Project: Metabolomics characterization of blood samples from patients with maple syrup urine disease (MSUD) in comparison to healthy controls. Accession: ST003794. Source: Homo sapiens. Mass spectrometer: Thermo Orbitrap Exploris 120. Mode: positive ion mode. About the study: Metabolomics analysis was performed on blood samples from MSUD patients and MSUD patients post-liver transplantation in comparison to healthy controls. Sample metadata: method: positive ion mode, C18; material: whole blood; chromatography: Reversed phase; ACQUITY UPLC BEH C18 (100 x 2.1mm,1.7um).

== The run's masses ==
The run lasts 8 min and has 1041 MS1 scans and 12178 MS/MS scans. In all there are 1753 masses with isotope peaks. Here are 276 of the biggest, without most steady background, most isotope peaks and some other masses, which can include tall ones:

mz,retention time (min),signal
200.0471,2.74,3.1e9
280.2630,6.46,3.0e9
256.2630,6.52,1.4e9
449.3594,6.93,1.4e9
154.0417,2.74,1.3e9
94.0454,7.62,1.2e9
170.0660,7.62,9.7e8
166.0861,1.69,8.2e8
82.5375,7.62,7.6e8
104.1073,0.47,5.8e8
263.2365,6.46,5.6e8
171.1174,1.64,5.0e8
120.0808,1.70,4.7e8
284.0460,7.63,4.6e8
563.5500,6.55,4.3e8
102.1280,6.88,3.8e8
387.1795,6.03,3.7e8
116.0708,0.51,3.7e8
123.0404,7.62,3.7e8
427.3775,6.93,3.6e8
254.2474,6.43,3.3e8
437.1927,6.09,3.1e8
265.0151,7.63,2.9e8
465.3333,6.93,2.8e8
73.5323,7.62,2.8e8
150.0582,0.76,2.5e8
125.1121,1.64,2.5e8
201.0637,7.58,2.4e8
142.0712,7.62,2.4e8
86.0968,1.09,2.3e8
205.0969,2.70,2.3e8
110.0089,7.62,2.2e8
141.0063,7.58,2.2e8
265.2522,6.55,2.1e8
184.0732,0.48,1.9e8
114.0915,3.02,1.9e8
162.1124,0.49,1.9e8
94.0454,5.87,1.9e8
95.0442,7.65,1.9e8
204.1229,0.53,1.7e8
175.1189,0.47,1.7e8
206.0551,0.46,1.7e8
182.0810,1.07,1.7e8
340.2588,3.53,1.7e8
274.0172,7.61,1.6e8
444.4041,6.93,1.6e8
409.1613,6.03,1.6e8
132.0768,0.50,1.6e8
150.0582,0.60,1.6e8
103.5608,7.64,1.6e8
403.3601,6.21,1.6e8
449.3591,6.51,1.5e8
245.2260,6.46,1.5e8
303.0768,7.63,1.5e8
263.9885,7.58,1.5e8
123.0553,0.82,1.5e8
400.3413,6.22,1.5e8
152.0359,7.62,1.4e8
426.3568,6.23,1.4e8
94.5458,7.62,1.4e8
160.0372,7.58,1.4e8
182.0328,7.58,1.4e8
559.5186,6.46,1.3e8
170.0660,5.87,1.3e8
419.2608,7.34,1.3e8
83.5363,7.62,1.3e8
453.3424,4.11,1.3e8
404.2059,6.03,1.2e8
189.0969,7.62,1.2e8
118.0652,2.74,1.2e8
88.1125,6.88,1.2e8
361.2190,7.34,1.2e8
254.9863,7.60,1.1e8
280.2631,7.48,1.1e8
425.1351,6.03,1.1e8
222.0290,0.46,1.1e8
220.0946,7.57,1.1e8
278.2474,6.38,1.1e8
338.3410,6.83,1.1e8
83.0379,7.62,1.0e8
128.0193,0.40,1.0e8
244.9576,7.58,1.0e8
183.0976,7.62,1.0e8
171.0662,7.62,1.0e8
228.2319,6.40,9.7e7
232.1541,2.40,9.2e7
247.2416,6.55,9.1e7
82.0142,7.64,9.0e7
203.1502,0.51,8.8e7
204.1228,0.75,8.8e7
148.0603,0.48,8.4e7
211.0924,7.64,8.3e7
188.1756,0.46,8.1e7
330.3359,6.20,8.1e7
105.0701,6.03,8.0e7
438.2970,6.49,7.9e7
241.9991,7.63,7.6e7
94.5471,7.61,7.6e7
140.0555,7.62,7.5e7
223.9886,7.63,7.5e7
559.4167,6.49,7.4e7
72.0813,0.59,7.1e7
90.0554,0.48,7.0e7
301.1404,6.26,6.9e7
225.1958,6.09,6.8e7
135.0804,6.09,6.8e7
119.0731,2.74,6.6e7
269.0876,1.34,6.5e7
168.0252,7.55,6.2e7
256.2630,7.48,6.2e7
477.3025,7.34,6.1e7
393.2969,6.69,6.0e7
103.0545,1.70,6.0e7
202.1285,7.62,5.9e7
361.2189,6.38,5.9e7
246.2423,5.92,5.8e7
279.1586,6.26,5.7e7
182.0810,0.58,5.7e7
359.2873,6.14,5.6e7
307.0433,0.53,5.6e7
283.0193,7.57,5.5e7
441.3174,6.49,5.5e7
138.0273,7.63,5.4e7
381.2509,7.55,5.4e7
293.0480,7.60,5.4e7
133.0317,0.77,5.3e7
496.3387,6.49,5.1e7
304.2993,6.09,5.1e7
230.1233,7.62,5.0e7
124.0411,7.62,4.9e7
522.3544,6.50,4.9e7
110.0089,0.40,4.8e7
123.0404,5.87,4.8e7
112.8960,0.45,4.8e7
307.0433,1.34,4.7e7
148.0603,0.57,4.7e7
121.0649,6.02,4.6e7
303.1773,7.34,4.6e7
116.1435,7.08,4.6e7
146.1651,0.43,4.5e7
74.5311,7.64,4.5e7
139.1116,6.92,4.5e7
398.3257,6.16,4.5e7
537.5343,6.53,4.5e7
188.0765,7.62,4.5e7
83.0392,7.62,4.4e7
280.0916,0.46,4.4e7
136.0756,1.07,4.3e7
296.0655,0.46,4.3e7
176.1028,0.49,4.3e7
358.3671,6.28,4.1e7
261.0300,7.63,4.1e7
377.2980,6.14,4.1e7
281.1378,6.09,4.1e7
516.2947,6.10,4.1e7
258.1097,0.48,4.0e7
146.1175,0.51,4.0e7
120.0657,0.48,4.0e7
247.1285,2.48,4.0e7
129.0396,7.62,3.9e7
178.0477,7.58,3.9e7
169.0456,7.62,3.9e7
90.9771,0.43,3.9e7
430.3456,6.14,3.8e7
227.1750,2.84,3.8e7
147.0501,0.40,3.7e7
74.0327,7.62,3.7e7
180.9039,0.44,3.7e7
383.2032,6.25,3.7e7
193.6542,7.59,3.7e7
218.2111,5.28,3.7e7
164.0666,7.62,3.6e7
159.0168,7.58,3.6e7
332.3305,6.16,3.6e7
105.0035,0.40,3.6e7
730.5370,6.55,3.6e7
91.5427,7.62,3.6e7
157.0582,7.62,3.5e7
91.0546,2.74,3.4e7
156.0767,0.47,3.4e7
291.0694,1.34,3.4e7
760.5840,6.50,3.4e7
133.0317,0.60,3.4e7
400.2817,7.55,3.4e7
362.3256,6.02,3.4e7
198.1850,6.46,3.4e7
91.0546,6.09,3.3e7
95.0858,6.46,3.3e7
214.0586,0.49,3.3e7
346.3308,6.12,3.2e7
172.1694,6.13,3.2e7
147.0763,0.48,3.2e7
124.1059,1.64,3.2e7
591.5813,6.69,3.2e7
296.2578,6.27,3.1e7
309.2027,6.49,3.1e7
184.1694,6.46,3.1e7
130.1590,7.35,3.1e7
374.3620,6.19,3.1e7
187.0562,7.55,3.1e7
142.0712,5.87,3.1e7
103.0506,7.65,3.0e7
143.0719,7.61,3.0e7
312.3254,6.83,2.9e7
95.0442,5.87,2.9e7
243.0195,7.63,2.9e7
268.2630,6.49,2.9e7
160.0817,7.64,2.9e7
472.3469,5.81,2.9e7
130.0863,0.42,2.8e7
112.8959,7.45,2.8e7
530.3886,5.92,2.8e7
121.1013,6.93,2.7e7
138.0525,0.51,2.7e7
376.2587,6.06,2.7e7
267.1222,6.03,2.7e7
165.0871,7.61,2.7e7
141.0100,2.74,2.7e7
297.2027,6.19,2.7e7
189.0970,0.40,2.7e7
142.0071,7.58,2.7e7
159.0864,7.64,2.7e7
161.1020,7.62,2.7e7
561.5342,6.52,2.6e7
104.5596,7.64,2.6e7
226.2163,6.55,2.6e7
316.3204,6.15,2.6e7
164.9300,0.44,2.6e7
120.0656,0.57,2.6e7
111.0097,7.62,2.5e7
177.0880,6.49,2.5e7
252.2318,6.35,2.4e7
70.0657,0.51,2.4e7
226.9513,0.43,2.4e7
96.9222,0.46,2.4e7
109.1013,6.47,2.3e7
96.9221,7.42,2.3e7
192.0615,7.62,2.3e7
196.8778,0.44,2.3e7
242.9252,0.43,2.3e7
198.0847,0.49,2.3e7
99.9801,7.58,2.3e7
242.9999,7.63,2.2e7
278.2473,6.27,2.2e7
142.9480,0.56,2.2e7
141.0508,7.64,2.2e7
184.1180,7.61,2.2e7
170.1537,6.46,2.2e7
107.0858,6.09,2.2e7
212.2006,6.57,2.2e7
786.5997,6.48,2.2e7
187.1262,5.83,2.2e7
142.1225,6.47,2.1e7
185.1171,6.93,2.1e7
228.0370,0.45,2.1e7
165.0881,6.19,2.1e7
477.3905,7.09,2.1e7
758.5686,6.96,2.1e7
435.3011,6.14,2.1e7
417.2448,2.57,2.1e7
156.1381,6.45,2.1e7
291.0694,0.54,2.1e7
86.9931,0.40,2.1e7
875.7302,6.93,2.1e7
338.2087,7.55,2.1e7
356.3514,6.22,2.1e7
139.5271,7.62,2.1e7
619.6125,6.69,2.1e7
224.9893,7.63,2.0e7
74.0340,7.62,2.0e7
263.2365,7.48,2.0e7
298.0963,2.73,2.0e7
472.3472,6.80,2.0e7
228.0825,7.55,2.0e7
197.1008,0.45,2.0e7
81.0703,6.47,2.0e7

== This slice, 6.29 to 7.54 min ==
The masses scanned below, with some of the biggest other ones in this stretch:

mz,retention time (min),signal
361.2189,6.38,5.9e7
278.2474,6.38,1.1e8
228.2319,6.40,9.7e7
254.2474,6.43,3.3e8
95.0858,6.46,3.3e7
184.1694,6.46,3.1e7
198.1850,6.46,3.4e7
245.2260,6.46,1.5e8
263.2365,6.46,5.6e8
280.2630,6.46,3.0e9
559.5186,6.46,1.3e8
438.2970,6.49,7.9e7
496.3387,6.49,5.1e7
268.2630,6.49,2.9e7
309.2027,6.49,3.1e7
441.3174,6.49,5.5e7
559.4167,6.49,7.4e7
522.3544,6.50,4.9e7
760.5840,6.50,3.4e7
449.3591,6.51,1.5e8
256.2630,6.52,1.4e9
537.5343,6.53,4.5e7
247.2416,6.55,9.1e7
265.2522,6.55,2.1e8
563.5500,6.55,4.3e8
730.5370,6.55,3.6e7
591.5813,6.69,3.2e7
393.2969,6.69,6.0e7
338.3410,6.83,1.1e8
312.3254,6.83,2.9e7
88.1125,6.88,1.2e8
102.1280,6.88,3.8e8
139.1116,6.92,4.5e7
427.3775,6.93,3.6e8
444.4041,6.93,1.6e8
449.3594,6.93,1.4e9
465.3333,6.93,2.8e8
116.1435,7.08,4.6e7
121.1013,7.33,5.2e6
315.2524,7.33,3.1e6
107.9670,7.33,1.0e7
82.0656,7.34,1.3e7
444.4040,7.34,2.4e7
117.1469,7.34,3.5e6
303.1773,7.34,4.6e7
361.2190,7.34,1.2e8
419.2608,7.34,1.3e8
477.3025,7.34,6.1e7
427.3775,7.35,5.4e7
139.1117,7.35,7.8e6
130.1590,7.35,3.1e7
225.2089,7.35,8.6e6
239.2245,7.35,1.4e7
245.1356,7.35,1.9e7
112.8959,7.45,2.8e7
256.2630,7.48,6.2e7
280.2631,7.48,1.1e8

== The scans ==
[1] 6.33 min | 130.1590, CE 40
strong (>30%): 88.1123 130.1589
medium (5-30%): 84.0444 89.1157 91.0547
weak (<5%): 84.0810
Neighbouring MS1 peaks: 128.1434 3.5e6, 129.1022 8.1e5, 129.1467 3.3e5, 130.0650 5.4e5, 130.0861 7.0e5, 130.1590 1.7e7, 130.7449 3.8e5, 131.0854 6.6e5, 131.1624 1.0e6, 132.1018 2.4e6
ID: Ion formula C8H20N+; adduct and structure open. Class: Organonitrogen compounds.
Peak formulas, by exact mass:
  130.1589 C8H20N+ (precursor)
  88.1123 C5H14N+ (C3H6 lost)

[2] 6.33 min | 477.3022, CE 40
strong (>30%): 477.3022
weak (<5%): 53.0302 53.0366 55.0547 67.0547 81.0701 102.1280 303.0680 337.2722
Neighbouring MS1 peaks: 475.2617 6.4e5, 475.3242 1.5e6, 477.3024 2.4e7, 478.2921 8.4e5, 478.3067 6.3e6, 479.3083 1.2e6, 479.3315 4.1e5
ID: C22H46NaO9+; most likely C22H46O9 as [M+Na]+. No structure assigned. Class: Organooxygen compounds. This ion alone may not settle the call.
Peak formulas, by exact mass:
  477.3022 C22H46NaO9+ (precursor)
  337.2722 C19H38NaO3+
  81.0701 C6H9+
  67.0547 C5H7+
  55.0547 C4H7+

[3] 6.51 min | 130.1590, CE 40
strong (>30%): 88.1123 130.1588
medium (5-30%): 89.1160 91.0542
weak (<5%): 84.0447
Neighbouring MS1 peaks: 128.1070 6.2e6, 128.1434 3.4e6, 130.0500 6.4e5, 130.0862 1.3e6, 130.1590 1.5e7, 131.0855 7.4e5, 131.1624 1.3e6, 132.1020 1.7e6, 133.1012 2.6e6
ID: Ion formula C8H20N+; adduct and structure open.
Peak formulas, by exact mass:
  130.1588 C8H20N+ (precursor)
  88.1123 C5H14N+ (C3H6 lost)

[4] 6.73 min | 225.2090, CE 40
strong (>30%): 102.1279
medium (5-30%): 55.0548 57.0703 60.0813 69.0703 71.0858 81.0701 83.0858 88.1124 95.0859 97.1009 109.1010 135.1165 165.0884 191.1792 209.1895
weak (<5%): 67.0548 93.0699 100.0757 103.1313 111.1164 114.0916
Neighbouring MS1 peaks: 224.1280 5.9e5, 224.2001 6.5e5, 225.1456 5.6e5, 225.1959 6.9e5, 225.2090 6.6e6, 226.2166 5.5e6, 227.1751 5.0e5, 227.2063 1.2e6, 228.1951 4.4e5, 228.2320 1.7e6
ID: Low-mass fragments fit 102.1279 C6H16N+, 88.1124 C5H14N+, 60.0813 C3H10N+.

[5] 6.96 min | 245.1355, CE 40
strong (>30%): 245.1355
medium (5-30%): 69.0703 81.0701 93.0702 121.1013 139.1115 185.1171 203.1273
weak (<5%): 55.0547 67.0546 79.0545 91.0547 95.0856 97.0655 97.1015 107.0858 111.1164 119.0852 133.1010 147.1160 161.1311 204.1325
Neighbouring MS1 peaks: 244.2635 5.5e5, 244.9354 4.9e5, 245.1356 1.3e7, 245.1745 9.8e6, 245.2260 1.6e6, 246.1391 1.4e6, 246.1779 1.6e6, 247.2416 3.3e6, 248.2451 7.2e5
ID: Low-mass fragments fit 133.1010 C10H13+, 121.1013 C9H13+, 119.0852 C9H11+, 107.0858 C8H11+, 95.0856 C7H11+, 93.0702 C7H9+, 91.0547 C7H7+, 81.0701 C6H9+, 79.0545 C6H7+, 69.0703 C5H9+, 67.0546 C5H7+, 55.0547 C4H7+. Ranked ion formulas (unconfirmed): C10H22NaO5+ 0.17.

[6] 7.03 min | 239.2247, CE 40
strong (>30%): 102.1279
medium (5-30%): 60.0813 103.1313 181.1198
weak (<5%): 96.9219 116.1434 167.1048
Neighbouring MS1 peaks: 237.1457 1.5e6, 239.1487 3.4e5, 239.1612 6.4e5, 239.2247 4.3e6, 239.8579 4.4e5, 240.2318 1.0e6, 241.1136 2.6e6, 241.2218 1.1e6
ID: Low-mass fragments fit 102.1279 C6H16N+, 60.0813 C3H10N+.

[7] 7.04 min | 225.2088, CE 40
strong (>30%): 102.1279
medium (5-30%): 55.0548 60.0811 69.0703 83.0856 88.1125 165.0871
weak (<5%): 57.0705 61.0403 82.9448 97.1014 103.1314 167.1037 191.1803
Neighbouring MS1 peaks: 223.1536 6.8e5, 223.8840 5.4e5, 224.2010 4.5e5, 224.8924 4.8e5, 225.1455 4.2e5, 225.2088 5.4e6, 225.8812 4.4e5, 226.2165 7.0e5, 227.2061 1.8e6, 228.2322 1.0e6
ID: Low-mass fragments fit 102.1279 C6H16N+, 88.1125 C5H14N+, 60.0811 C3H10N+.

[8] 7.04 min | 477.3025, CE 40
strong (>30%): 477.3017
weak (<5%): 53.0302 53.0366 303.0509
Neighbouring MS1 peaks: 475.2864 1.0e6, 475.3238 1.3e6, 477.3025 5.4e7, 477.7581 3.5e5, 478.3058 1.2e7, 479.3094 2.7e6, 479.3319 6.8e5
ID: Ion formula C22H46NaO9+; adduct and structure open. This ion alone may not settle the call.

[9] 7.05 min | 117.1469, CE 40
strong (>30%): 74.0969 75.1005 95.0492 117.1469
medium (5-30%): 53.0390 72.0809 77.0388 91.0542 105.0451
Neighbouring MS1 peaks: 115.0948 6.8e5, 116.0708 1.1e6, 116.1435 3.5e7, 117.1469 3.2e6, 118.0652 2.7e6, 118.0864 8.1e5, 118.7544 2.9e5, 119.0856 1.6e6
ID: Ion formula C7H18N+; adduct and structure open. What was isolated is the M+1 isotope of that ion.

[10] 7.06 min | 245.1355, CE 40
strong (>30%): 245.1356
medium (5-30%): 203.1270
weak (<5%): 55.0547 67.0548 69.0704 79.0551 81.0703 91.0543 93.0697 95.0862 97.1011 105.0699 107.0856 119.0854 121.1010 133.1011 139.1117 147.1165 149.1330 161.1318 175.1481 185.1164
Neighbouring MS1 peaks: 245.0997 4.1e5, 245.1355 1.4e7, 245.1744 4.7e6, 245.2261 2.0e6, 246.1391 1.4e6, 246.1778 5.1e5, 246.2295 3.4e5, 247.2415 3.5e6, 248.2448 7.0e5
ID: Low-mass fragments fit 147.1165 C11H15+, 133.1011 C10H13+, 121.1010 C9H13+, 119.0854 C9H11+, 107.0856 C8H11+, 105.0699 C8H9+, 95.0862 C7H11+, 93.0697 C7H9+, 91.0543 C7H7+, 81.0703 C6H9+, 69.0704 C5H9+, 67.0548 C5H7+, 55.0547 C4H7+.

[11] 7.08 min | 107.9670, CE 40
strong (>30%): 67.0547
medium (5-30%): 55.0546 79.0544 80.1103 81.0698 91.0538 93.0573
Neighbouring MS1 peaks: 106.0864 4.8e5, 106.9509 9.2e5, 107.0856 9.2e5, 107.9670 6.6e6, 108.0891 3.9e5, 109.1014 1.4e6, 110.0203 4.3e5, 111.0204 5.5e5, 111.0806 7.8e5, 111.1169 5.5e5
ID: Unknown.

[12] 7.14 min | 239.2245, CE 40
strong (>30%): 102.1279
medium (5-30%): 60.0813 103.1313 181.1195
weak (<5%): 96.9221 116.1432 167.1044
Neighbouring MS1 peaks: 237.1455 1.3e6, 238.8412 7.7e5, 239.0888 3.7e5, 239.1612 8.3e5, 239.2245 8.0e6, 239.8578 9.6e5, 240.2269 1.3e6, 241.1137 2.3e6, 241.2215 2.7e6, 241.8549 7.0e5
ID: Low-mass fragments fit 102.1279 C6H16N+, 60.0813 C3H10N+.

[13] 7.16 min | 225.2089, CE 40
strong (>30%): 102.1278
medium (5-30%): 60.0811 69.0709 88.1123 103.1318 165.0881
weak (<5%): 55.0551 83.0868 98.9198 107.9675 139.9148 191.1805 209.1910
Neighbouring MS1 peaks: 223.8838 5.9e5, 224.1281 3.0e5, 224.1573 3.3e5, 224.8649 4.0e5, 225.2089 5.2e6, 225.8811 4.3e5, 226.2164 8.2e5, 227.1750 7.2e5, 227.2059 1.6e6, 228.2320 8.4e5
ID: Low-mass fragments fit 102.1278 C6H16N+, 88.1123 C5H14N+, 60.0811 C3H10N+.

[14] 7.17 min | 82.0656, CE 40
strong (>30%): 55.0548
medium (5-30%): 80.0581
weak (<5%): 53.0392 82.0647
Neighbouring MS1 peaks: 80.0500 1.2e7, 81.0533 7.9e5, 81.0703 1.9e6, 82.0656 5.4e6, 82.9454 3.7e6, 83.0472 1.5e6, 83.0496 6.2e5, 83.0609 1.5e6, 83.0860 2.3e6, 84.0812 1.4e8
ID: Tentative composition C5H8N+.
Peak formulas, by exact mass:
  55.0548 C4H7+ (HCN lost)

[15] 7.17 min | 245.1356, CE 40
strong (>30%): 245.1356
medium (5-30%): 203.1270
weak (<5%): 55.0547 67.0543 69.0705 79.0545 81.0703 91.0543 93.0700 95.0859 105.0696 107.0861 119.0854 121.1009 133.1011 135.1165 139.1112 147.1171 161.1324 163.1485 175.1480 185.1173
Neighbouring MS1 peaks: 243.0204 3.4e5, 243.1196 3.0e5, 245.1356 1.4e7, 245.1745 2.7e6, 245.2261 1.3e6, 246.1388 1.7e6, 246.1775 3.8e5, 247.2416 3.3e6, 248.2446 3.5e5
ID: Low-mass fragments fit 161.1324 C12H17+, 147.1171 C11H15+, 135.1165 C10H15+, 133.1011 C10H13+, 121.1009 C9H13+, 119.0854 C9H11+, 107.0861 C8H11+, 105.0696 C8H9+, 95.0859 C7H11+, 93.0700 C7H9+, 91.0543 C7H7+, 81.0703 C6H9+, 79.0545 C6H7+, 69.0705 C5H9+, 67.0543 C5H7+, 55.0547 C4H7+.

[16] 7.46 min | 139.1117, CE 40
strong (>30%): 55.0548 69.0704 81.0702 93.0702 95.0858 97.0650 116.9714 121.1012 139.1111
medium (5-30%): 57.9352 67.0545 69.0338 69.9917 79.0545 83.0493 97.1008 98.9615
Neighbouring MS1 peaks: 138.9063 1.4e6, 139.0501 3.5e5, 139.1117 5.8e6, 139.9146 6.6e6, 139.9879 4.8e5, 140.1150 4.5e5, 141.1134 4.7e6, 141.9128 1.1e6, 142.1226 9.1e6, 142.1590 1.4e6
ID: Ion formula C9H15O+; adduct and structure open. May be an in-source fragment.
Peak formulas, by exact mass:
  139.1111 C9H15O+ (precursor)
  121.1012 C9H13+ (H2O lost)
  97.1008 C7H13+ (C2H2O lost)
  97.0650 C6H9O+ (C3H6 lost)
  95.0858 C7H11+ (C2H4O lost)
  93.0702 C7H9+ (C2H6O lost)
  83.0493 C5H7O+ (C4H8 lost)
  81.0702 C6H9+ (C3H6O lost)
  79.0545 C6H7+ (C3H8O lost)
  69.0704 C5H9+ (C4H6O lost)
  69.0338 C4H5O+ (C5H10 lost)
  67.0545 C5H7+ (C4H8O lost)
  55.0548 C4H7+ (C5H8O lost)

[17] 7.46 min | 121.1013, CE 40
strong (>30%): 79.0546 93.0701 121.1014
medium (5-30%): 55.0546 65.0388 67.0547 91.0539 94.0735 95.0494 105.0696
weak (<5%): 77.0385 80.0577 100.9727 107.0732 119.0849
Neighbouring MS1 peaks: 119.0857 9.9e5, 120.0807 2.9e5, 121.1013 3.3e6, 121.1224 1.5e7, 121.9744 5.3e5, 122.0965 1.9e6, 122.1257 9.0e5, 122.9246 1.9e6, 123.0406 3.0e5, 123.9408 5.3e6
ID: Ion formula C9H13+; adduct and structure open.
Peak formulas, by exact mass:
  121.1014 C9H13+ (precursor)
  105.0696 C8H9+ (CH4 lost)
  93.0701 C7H9+ (C2H4 lost)
  91.0539 C7H7+ (C2H6 lost)
  79.0546 C6H7+ (C3H6 lost)
  77.0385 C6H5+ (C3H8 lost)
  67.0547 C5H7+ (C4H6 lost)
  65.0388 C5H5+ (C4H8 lost)
  55.0546 C4H7+ (C5H6 lost)

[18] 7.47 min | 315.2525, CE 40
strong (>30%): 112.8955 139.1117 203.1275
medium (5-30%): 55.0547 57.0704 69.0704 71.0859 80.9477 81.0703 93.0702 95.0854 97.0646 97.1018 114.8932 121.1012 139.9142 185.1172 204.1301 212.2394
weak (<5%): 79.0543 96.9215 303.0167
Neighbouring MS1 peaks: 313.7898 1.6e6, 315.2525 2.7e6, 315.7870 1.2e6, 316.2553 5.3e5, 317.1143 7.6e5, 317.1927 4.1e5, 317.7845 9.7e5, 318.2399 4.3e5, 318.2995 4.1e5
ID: C18H35O4+; most likely C18H34O4 as [M+H]+. No structure assigned. Class: Fatty Acyls.
Candidates for C18H34O4 [M+H]+, with the chance of each:
  10-(2-ethylhexoxy)-10-oxodecanoic acid, CCCCC(CC)COC(=O)CCCCCCCCC(=O)O (0.13)
  Dibutyl sebacate, CCCCOC(=O)CCCCCCCCC(=O)OCCCC (0.10)
  10-octoxy-10-oxodecanoic acid, CCCCCCCCOC(=O)CCCCCCCCC(=O)O (0.05)
  none of these (0.72)
Peak formulas, by exact mass:
  203.1275 C10H19O4+
  185.1172 C10H17O3+
  139.1117 C9H15O+
  121.1012 C9H13+
  97.1018 C7H13+
  97.0646 C6H9O+
  95.0854 C7H11+
  93.0702 C7H9+
  81.0703 C6H9+
  79.0543 C6H7+
  71.0859 C5H11+
  69.0704 C5H9+
  57.0704 C4H9+
  55.0547 C4H7+

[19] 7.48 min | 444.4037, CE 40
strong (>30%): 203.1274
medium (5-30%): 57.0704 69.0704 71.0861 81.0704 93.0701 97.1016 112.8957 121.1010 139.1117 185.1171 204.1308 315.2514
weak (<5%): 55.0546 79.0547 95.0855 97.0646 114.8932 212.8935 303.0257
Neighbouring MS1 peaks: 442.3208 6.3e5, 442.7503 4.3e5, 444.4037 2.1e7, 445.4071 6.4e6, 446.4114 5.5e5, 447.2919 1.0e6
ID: C26H54NO4+; most likely C26H50O4 as [M+NH4]+. No structure assigned. Class: Fatty Acyls.
Candidates for C26H50O4 [M+NH4]+, with the chance of each:
  bis (2ethylhexyl) sebacate, CCCCC(CC)COC(=O)CCCCCCCCC(=O)OCC(CC)CCCC (0.22)
  Dioctyl sebacate, CCCCCCCCOC(=O)CCCCCCCCC(=O)OCCCCCCCC (0.08)
  none of these (0.70)
Peak formulas, by exact mass:
  203.1274 C10H19O4+
  185.1171 C10H17O3+
  139.1117 C9H15O+
  121.1010 C9H13+
  97.1016 C7H13+
  95.0855 C7H11+
  93.0701 C7H9+
  81.0704 C6H9+
  71.0861 C5H11+
  69.0704 C5H9+
  57.0704 C4H9+

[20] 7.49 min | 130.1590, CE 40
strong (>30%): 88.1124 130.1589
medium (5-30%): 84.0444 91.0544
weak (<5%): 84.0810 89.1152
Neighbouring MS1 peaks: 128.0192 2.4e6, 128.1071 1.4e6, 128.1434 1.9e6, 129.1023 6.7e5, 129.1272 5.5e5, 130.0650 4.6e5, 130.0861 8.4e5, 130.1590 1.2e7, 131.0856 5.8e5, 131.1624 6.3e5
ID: Ion formula C8H20N+; adduct and structure open. Class: Organonitrogen compounds.
Peak formulas, by exact mass:
  130.1589 C8H20N+ (precursor)
  88.1124 C5H14N+ (C3H6 lost)

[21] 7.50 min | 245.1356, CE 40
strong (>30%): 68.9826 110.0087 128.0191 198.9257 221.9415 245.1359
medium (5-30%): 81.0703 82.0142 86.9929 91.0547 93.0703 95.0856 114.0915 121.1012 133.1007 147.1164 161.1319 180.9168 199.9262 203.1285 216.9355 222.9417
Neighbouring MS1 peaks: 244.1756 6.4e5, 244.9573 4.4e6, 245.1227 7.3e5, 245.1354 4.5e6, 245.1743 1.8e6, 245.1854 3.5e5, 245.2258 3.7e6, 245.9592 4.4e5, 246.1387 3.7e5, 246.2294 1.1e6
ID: Low-mass fragments fit 147.1164 C11H15+, 133.1007 C10H13+, 121.1012 C9H13+, 114.0915 C6H12NO+, 95.0856 C7H11+, 93.0703 C7H9+, 91.0547 C7H7+, 81.0703 C6H9+. The spectrum may be mixed.

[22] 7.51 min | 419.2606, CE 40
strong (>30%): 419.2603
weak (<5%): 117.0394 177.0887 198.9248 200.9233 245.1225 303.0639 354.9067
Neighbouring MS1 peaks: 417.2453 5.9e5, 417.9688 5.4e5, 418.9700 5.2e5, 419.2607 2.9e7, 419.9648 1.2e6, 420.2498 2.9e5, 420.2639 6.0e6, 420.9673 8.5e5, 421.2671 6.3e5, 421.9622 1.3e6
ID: Tentative composition C19H40NaO8+. This ion alone may not settle the call.

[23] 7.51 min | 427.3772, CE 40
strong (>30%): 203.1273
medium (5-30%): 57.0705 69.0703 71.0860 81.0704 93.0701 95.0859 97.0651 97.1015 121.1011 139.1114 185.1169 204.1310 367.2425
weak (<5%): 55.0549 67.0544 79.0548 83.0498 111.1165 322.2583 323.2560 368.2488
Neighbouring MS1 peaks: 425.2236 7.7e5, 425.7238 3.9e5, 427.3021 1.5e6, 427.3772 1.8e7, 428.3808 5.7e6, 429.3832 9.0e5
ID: C26H51O4+; most likely C26H50O4 as [M+H]+. No structure assigned. Class: Fatty Acyls.
Candidates for C26H50O4 [M+H]+, with the chance of each:
  bis (2ethylhexyl) sebacate, CCCCC(CC)COC(=O)CCCCCCCCC(=O)OCC(CC)CCCC (0.11)
  Dioctyl sebacate, CCCCCCCCOC(=O)CCCCCCCCC(=O)OCCCCCCCC (0.08)
  none of these (0.81)
Peak formulas, by exact mass:
  203.1273 C10H19O4+
  185.1169 C10H17O3+
  139.1114 C9H15O+
  121.1011 C9H13+
  97.1015 C7H13+
  97.0651 C6H9O+
  95.0859 C7H11+
  93.0701 C7H9+
  81.0704 C6H9+
  79.0548 C6H7+
  71.0860 C5H11+
  69.0703 C5H9+
  57.0705 C4H9+
  55.0549 C4H7+

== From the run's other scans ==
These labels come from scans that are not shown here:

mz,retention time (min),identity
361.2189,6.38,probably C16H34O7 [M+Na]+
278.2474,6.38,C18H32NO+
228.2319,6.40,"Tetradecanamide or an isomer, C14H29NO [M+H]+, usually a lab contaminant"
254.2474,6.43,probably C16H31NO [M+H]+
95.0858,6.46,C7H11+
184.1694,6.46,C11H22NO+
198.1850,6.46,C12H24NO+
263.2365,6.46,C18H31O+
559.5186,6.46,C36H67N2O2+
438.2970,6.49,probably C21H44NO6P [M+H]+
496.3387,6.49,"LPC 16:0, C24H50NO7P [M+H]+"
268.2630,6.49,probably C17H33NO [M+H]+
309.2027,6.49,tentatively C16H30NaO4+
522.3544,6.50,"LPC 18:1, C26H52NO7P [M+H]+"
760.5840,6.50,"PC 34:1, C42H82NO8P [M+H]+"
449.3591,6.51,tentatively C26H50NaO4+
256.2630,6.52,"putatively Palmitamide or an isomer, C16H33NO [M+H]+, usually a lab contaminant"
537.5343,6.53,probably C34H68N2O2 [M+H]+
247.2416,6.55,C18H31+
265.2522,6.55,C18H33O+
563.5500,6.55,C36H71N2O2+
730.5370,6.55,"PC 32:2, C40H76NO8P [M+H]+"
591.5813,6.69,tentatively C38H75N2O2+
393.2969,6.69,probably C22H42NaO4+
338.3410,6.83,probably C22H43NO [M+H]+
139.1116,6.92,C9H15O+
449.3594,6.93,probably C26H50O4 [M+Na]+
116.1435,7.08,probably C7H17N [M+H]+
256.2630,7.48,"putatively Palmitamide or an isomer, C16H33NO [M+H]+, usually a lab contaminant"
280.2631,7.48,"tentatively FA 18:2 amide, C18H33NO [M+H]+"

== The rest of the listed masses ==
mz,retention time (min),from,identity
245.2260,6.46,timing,probably [M+H-H2O]+ of the molecule that gives 263.2365 (C18H30O)
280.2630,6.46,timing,probably [M+NH4]+ of the molecule that gives 263.2365 (C18H30O)
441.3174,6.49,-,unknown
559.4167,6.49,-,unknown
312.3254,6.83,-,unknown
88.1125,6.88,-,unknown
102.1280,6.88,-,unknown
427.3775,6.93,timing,probably [M+H]+ of the molecule that gives 449.3594 (C26H50O4)
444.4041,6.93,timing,probably [M+NH4]+ of the molecule that gives 449.3594 (C26H50O4)
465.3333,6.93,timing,probably [M+K]+ of the molecule that gives 449.3594 (C26H50O4)
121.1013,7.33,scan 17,C9H13+
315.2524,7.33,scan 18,probably C18H34O4 [M+H]+
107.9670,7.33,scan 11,unknown
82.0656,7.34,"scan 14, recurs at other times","tentatively C5H8N+ (perhaps background, or a peak's tail)"
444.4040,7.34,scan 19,probably C26H50O4 [M+NH4]+
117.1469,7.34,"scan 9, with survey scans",probably an isotope peak of 116.1435
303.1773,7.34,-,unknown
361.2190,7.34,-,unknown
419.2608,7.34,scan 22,tentatively C19H40NaO8+
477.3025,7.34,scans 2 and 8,probably C22H46O9 [M+Na]+
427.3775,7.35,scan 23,probably C26H50O4 [M+H]+
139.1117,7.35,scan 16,C9H15O+
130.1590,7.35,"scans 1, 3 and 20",C8H20N+
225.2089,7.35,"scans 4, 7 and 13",unknown
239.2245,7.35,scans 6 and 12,unknown
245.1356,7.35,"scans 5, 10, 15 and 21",unknown
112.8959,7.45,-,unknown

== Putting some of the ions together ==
- At 6.46 min, 3 masses probably come from one molecule, C18H30O: 263.2365 [M+H]+, 280.2630 [M+NH4]+ and 245.2260 [M+H-H2O]+.
- At 6.93 min, 4 masses probably come from one molecule, C26H50O4: 449.3594 [M+Na]+, 427.3775 [M+H]+, 444.4041 [M+NH4]+ and 465.3333 [M+K]+.